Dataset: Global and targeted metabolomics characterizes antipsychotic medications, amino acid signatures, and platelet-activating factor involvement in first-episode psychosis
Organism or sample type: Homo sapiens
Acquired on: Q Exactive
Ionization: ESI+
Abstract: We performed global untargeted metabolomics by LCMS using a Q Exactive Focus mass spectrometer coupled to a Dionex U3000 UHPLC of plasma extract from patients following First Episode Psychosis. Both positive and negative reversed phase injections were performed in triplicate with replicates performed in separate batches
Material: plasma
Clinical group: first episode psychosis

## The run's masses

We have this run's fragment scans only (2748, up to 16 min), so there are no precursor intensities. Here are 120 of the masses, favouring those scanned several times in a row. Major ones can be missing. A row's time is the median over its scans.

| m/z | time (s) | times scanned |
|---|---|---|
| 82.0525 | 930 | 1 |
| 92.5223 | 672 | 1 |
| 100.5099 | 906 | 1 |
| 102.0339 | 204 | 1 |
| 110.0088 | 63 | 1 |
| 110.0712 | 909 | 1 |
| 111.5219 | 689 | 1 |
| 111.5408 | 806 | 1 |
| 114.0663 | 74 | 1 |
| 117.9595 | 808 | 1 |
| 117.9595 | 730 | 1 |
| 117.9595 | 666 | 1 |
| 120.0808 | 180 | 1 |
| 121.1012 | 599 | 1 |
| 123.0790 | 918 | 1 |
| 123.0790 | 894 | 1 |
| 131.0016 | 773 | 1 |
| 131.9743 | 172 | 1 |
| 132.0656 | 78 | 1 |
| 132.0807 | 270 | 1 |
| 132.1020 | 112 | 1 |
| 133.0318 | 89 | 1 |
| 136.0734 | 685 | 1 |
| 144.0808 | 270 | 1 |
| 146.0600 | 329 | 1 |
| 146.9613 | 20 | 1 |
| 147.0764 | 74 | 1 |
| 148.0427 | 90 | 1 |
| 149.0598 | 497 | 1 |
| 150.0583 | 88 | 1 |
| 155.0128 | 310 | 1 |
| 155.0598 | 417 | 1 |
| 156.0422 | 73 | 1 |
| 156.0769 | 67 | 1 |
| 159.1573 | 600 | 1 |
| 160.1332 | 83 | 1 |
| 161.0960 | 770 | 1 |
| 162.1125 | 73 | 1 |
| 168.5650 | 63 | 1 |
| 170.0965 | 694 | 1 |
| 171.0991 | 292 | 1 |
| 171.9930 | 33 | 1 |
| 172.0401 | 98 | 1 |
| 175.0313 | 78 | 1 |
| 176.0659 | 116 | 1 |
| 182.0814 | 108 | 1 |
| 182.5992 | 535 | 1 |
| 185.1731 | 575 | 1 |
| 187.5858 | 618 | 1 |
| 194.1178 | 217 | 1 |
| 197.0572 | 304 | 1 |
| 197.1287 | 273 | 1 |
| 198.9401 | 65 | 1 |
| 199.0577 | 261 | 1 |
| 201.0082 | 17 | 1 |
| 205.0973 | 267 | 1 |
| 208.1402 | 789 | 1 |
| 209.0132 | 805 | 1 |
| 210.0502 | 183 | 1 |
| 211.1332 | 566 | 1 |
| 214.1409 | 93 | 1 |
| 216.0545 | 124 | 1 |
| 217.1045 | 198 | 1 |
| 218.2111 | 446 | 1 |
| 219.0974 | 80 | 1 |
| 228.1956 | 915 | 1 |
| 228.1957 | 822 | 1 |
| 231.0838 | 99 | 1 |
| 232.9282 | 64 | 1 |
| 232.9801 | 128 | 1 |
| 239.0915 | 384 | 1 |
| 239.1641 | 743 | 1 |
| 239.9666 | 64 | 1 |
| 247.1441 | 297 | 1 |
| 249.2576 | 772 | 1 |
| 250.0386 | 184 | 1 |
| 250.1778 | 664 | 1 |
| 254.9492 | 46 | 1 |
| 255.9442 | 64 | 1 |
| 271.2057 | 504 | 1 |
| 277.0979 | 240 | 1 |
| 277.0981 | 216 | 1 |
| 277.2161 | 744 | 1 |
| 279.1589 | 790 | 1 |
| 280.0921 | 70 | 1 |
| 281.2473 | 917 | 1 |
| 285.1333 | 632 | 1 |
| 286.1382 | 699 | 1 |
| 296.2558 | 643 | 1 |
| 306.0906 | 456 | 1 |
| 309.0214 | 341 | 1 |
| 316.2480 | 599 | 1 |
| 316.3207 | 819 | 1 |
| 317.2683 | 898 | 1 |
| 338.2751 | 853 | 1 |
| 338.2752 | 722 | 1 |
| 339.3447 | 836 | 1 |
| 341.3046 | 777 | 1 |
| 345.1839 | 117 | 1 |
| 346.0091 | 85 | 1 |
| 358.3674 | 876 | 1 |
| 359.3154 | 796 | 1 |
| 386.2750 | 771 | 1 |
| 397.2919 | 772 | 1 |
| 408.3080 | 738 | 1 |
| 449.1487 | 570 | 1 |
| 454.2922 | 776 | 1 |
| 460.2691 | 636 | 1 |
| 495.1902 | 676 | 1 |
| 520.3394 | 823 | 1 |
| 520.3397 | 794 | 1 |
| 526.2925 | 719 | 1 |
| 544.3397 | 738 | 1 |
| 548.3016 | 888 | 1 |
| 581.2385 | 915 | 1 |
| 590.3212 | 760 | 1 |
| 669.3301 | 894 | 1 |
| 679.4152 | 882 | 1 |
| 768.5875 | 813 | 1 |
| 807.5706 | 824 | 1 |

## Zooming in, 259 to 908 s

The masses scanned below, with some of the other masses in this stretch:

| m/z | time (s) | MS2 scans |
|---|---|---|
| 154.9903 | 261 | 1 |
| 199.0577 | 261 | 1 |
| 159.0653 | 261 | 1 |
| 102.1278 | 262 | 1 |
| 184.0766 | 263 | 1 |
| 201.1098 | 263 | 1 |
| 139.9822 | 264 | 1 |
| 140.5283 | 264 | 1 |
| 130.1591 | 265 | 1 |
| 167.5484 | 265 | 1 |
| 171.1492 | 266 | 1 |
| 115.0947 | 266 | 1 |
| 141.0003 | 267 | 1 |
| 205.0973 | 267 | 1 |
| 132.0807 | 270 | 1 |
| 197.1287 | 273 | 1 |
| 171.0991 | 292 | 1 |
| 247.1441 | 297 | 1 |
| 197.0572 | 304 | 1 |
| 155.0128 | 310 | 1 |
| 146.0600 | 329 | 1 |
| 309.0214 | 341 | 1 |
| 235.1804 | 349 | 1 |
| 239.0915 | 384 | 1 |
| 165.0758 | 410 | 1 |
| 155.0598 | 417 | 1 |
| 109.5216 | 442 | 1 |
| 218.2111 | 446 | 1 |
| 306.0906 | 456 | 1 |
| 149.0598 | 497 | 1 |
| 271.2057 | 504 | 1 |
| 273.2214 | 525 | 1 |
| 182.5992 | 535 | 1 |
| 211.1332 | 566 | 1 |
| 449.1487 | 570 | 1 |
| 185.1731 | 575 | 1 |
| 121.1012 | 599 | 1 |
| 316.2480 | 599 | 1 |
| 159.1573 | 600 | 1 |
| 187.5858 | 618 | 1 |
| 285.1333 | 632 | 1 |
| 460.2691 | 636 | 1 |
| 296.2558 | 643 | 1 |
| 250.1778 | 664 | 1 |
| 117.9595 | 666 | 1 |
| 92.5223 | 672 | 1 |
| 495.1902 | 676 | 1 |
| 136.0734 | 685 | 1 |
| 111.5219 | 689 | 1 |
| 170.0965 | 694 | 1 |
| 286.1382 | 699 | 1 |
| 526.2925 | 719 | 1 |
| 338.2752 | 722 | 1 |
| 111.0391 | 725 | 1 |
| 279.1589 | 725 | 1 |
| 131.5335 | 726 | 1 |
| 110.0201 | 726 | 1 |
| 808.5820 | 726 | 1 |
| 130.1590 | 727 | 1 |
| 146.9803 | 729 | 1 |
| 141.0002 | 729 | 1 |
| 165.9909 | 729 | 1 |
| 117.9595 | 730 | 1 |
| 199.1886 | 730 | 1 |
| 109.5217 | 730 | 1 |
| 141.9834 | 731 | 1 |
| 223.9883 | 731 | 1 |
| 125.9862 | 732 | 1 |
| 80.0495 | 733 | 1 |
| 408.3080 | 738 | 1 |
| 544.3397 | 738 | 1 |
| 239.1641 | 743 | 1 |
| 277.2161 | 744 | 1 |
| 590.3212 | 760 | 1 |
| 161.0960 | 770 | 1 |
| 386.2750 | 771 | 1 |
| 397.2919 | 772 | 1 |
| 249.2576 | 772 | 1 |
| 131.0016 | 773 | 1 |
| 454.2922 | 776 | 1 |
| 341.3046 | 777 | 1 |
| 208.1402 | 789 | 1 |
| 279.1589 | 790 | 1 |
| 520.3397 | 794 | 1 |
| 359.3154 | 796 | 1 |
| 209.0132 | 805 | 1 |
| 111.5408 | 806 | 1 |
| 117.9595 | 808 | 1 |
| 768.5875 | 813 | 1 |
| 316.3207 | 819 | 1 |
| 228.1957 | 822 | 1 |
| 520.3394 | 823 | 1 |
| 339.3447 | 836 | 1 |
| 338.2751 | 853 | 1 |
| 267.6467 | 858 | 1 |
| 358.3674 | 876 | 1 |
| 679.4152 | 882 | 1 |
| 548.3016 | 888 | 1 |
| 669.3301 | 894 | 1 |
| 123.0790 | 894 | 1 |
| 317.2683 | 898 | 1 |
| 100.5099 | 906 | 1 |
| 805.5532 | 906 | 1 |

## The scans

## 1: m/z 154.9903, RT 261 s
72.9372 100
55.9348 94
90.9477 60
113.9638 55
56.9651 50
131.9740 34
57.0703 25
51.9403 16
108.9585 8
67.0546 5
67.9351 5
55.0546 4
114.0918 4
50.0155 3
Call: Likely inorganic or metal-containing ion. Confidence 0.80.

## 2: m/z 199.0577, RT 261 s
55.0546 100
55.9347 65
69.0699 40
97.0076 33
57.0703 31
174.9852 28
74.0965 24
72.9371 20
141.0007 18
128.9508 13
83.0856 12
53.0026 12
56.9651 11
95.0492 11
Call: Small ions: 69.0699 C5H9+, 57.0703 C4H9+, 55.0546 C4H7+.

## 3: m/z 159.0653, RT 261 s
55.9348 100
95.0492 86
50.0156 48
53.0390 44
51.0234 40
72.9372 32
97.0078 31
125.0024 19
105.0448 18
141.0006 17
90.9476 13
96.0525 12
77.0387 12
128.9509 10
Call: C7H11O4+; most likely C7H10O4 as [M+H]+. No structure assigned. Much of the strong signal is not assigned to this ion.

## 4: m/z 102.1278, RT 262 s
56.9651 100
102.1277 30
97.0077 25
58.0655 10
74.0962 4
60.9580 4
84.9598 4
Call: Tentative composition C6H16N+. Much of the strong signal is not assigned to this ion.

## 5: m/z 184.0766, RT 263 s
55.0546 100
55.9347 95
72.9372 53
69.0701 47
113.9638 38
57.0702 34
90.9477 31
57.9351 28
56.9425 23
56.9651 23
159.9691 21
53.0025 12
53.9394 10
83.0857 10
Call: Tentative composition C12H10NO+. Another ion of the same compound would help confirm this.

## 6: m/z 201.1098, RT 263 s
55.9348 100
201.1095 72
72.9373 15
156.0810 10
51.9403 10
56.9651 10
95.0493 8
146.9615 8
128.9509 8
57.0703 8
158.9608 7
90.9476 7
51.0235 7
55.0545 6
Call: Likely inorganic or metal-containing ion. Confidence 0.80.

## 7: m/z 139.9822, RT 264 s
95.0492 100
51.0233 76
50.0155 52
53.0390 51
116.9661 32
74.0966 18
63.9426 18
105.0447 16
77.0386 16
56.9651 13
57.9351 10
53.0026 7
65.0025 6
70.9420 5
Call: Unassigned.

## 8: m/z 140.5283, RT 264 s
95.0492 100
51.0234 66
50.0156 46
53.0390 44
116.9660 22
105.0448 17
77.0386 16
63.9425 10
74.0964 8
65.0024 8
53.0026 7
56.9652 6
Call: Unknown.

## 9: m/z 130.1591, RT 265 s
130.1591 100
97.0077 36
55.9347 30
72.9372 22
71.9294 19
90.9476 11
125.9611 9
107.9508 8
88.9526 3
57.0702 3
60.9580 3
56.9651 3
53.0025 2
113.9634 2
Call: Tentative composition C8H20N+. This spectrum alone may not be enough to confirm it. Much of the strong signal is not assigned to this ion.

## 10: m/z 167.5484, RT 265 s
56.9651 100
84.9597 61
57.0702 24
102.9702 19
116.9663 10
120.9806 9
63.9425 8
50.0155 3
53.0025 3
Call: Likely inorganic or metal-containing ion. Confidence 0.80.

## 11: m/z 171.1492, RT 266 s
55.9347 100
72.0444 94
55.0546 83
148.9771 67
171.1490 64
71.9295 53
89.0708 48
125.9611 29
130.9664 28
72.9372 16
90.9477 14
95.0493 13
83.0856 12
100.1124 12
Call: C9H19N2O+; most likely C9H18N2O as [M+H]+. No structure assigned. Much of the strong signal is not assigned to this ion.

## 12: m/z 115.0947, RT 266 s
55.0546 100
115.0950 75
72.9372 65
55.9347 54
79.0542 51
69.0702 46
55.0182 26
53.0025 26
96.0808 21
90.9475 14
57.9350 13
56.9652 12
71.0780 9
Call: [M+H]+ of C6H11NO; best candidate, uncertain: Caprolactam, OC1=NCCCCC1. What was isolated is the M+1 isotope of that ion. Confidence 0.67.

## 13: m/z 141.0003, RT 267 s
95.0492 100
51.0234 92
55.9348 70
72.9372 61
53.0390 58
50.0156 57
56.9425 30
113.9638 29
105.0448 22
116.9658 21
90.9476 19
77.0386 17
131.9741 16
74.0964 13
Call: Ion formula C6H5O2S+; adduct and structure open. Much of the strong signal is not assigned to this ion.

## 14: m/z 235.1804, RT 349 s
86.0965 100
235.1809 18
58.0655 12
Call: C14H23N2O+; most likely C14H22N2O as [M+H]+. No structure assigned. Confidence 0.98.
Assigned peaks:
58.0655 = C3H8N+
86.0965 = C5H12N+
235.1809 = precursor

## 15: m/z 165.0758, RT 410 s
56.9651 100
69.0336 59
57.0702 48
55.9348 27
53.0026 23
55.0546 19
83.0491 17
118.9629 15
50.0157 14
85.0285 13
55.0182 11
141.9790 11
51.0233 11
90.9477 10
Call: C6H13O5+; most likely C6H12O5 as [M+H]+. No structure assigned. Confidence 0.78.
Assigned peaks:
50.0157 = C4H2+•
51.0233 = C4H3+
53.0026 = C3HO+
55.0182 = C3H3O+
55.0546 = C4H7+
57.0702 = C4H9+
69.0336 = C4H5O+
83.0491 = C5H7O+
85.0285 = C4H5O2+

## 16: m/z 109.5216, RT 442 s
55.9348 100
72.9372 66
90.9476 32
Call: Likely inorganic or metal-containing ion. Confidence 0.80.

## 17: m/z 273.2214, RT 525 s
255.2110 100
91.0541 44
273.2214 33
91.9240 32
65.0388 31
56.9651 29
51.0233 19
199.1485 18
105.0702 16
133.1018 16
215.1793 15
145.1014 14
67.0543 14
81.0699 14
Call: C19H29O+; most likely C19H28O as [M+H]+. No structure assigned. Confidence 0.84. Likely class: Steroids and steroid derivatives.
Assigned peaks:
51.0233 = C4H3+
65.0388 = C5H5+
67.0543 = C5H7+
81.0699 = C6H9+
91.0541 = C7H7+
105.0702 = C8H9+
133.1018 = C10H13+
145.1014 = C11H13+
199.1485 = C15H19+
215.1793 = C16H23+
255.2110 = C19H27+
273.2214 = precursor
Possible structures (probability):
5a-Androst-3-en-17-one, CC12CCC3C(CCC4C=CCCC43C)C1CCC2=O as [M+H]+ (0.29)
11-methylpentacyclo[8.8.0.02,7.05,7.011,16]octadecan-14-one, CC12CCC(=O)CC1CCC1C2CCC23CC2CCC13 as [M+H]+ (0.14)
CC1CCC2=C1CCC1C2CCC2CC(=O)CCC21C as [M+H]+ (0.05)
Dihydrotestosterone, CC12CCC3C(CCC4CC(=O)CCC43C)C1CCC2O as [M+H-H2O]+ (0.05)
something else (0.47)

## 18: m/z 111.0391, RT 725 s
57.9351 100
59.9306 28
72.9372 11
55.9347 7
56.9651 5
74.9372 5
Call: Likely inorganic or metal-containing ion. Confidence 0.80.

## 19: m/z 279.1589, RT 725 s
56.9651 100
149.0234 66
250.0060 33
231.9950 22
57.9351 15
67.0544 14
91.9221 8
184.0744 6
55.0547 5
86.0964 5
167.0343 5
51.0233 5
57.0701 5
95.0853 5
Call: C16H23O4+; most likely C16H22O4 as [M+H]+. No structure assigned. Much of the strong signal is not assigned to this ion.

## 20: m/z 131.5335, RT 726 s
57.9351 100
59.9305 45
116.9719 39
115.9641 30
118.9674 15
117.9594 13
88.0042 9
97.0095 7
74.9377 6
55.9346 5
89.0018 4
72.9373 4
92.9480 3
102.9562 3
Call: Likely inorganic or metal-containing ion. Confidence 0.80.

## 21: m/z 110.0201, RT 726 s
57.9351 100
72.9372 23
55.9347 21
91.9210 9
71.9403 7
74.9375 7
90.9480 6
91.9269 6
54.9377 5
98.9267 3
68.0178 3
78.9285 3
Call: Likely inorganic or metal-containing ion. Confidence 0.80.

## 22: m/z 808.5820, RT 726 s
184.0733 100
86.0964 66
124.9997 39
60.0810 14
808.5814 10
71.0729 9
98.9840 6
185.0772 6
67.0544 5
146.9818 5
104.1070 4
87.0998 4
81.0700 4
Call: Tentative composition C44H84NNaO8P+. Confidence 0.52.
Assigned peaks:
60.0810 = C3H10N+
67.0544 = C5H7+
81.0700 = C6H9+
86.0964 = C5H12N+
104.1070 = C5H14NO+
146.9818 = C2H5NaO4P+
808.5814 = precursor

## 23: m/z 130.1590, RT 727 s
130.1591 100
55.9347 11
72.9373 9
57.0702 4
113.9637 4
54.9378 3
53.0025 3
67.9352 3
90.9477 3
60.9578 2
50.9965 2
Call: Tentative composition C8H20N+.

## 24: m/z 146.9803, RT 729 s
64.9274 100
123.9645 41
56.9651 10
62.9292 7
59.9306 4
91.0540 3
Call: Likely inorganic or metal-containing ion. Confidence 0.80.

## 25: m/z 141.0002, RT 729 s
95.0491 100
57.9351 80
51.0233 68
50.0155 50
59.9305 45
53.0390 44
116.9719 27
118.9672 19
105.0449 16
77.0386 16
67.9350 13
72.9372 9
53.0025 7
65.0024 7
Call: Ion formula C6H5O2S+; adduct and structure open. Much of the strong signal is not assigned to this ion.

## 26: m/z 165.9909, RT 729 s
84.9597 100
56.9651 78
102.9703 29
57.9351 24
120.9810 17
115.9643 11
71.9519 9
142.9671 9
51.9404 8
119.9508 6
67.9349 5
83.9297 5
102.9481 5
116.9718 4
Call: Likely inorganic or metal-containing ion. Confidence 0.80.

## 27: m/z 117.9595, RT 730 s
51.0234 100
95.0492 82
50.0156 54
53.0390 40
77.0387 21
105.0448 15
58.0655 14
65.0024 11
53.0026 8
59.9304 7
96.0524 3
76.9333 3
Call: No annotation.

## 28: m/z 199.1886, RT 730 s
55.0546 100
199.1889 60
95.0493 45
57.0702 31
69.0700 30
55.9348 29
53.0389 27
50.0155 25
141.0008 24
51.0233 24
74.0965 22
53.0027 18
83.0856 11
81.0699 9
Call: C12H24NO+; most likely C12H23NO as [M+H]+. No structure assigned. What was isolated is the M+1 isotope of that ion. Confidence 0.92.

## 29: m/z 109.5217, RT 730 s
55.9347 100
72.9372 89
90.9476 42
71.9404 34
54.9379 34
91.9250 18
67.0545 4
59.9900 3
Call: Likely inorganic or metal-containing ion. Confidence 0.80.

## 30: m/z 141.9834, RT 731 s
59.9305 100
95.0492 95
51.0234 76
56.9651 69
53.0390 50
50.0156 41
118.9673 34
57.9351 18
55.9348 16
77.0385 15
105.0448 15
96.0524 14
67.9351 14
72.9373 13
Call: Not annotated.

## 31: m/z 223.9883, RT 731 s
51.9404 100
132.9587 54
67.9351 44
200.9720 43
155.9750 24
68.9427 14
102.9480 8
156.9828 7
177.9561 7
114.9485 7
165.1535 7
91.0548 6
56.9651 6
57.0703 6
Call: Likely inorganic or metal-containing ion. Confidence 0.80.

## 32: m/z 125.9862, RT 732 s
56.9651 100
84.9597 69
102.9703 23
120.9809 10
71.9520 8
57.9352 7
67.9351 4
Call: Likely inorganic or metal-containing ion. Confidence 0.80.

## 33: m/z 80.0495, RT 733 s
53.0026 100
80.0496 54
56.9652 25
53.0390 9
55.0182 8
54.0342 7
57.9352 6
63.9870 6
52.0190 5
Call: Tentative composition C5H6N+. This spectrum alone may not be enough to confirm it. Much of the strong signal is not assigned to this ion.

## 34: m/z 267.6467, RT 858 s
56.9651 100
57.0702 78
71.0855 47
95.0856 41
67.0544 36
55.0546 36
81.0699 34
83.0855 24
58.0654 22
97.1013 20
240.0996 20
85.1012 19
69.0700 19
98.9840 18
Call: Small ions: 67.0544 C5H7+, 58.0654 C3H8N+, 57.0702 C4H9+, 55.0546 C4H7+.

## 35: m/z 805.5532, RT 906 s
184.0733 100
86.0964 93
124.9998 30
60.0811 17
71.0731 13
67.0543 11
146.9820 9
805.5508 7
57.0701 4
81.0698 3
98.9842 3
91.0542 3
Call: Tentatively the lipid PC 38:7 (C46H78NO8P, [M+H]+). What was isolated is the M+1 isotope of that ion. Confidence 0.59.

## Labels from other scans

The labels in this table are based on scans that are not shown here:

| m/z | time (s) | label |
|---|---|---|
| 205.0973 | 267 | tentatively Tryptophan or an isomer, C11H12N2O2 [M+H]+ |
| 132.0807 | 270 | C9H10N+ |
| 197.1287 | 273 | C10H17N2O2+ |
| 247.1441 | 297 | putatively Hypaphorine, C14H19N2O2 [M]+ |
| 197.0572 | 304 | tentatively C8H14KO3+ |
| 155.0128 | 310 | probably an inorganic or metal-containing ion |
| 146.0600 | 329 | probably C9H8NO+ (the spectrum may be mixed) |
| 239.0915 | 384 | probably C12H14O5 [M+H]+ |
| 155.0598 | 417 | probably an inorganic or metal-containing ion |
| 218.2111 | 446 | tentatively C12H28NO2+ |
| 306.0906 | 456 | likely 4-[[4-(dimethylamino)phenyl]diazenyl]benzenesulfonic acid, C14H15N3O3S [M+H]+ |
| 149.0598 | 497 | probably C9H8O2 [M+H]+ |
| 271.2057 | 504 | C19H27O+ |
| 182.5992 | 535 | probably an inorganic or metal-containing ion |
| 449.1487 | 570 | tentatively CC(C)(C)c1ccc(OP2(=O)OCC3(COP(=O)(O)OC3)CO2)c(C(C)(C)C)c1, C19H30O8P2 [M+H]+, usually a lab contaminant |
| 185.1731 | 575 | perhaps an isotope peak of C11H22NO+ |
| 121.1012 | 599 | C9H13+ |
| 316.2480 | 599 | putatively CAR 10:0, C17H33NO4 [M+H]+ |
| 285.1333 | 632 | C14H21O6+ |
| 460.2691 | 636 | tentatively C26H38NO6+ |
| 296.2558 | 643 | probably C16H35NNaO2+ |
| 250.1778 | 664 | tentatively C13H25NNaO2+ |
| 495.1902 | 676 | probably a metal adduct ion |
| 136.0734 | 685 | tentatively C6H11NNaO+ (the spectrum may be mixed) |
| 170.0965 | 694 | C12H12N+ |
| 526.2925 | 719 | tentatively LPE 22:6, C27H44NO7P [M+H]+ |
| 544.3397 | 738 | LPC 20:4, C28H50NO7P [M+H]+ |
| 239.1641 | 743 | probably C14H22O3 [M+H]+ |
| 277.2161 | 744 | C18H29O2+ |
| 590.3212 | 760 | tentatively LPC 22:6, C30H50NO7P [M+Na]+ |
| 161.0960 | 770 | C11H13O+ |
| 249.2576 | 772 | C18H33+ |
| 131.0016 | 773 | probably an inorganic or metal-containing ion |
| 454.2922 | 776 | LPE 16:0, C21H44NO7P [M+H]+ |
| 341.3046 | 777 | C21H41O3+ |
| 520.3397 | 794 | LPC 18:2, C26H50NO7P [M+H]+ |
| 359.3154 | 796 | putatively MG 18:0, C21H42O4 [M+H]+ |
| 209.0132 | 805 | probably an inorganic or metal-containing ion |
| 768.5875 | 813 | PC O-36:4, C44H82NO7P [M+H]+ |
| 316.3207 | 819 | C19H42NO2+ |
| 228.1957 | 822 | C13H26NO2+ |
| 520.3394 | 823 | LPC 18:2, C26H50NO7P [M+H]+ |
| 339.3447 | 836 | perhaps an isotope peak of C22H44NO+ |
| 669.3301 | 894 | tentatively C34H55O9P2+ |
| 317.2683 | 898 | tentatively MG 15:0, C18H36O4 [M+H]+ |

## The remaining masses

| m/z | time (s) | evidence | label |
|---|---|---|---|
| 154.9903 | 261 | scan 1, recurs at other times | probably an inorganic or metal-containing ion (perhaps background, or a peak's tail) |
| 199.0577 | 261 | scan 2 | unlabelled |
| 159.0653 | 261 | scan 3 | probably C7H10O4 [M+H]+ (the spectrum may be mixed) |
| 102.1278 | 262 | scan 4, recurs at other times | tentatively C6H16N+ (the spectrum may be mixed) (perhaps background, or a peak's tail) |
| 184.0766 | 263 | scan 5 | tentatively C12H10NO+ |
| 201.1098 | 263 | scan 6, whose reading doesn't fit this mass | unlabelled |
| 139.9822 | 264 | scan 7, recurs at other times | unlabelled (perhaps background, or a peak's tail) |
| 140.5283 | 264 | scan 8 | unlabelled |
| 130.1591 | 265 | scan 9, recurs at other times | tentatively C8H20N+ (the spectrum may be mixed) (perhaps background, or a peak's tail) |
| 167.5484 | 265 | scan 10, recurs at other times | probably an inorganic or metal-containing ion (perhaps background, or a peak's tail) |
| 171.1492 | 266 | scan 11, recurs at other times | probably C9H18N2O [M+H]+ (the spectrum may be mixed) (perhaps background, or a peak's tail) |
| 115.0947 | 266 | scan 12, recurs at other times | perhaps an isotope peak of C6H12NO+ (perhaps background, or a peak's tail) |
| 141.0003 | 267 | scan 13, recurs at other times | probably C6H5O2S+ (the spectrum may be mixed) (perhaps background, or a peak's tail) |
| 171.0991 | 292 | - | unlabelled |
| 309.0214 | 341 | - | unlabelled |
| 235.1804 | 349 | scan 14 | probably C14H22N2O [M+H]+ |
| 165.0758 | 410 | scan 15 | probably C6H12O5 [M+H]+ |
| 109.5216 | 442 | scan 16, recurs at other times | probably an inorganic or metal-containing ion (perhaps background, or a peak's tail) |
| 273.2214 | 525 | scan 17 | probably C19H28O [M+H]+ |
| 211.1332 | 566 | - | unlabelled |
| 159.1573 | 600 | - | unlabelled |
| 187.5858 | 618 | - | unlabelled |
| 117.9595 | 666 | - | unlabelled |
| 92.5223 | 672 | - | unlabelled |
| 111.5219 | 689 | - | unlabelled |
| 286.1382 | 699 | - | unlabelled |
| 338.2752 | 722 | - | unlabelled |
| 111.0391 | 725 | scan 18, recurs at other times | probably an inorganic or metal-containing ion (perhaps background, or a peak's tail) |
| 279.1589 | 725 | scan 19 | probably C16H22O4 [M+H]+ (the spectrum may be mixed) |
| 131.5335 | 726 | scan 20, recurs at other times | probably an inorganic or metal-containing ion (perhaps background, or a peak's tail) |
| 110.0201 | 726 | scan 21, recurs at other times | probably an inorganic or metal-containing ion (perhaps background, or a peak's tail) |
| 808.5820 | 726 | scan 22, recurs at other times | tentatively C44H84NNaO8P+ (perhaps background, or a peak's tail) |
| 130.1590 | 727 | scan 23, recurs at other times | tentatively C8H20N+ (perhaps background, or a peak's tail) |
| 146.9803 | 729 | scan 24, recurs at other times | probably an inorganic or metal-containing ion (perhaps background, or a peak's tail) |
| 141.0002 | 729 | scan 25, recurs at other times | probably C6H5O2S+ (the spectrum may be mixed) (perhaps background, or a peak's tail) |
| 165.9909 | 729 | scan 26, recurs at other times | probably an inorganic or metal-containing ion (perhaps background, or a peak's tail) |
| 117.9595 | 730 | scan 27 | unlabelled |
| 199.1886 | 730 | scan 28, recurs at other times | perhaps an isotope peak of C12H24NO+ (perhaps background, or a peak's tail) |
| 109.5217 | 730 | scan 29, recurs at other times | probably an inorganic or metal-containing ion (perhaps background, or a peak's tail) |
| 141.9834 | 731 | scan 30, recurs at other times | unlabelled (perhaps background, or a peak's tail) |
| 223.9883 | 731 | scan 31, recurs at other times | probably an inorganic or metal-containing ion (perhaps background, or a peak's tail) |
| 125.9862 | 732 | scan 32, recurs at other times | probably an inorganic or metal-containing ion (perhaps background, or a peak's tail) |
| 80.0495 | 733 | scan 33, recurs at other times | tentatively C5H6N+ (the spectrum may be mixed) (perhaps background, or a peak's tail) |
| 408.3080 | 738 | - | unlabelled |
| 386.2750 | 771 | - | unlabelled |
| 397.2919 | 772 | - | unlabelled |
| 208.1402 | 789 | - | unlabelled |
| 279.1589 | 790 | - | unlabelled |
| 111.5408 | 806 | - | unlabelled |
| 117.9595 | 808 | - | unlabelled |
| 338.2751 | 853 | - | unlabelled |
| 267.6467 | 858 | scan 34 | unlabelled |
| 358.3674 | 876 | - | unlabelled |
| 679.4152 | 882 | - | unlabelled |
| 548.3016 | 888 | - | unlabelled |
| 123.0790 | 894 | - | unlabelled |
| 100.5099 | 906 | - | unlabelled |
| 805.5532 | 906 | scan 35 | perhaps an isotope peak of C46H79NO8P+ |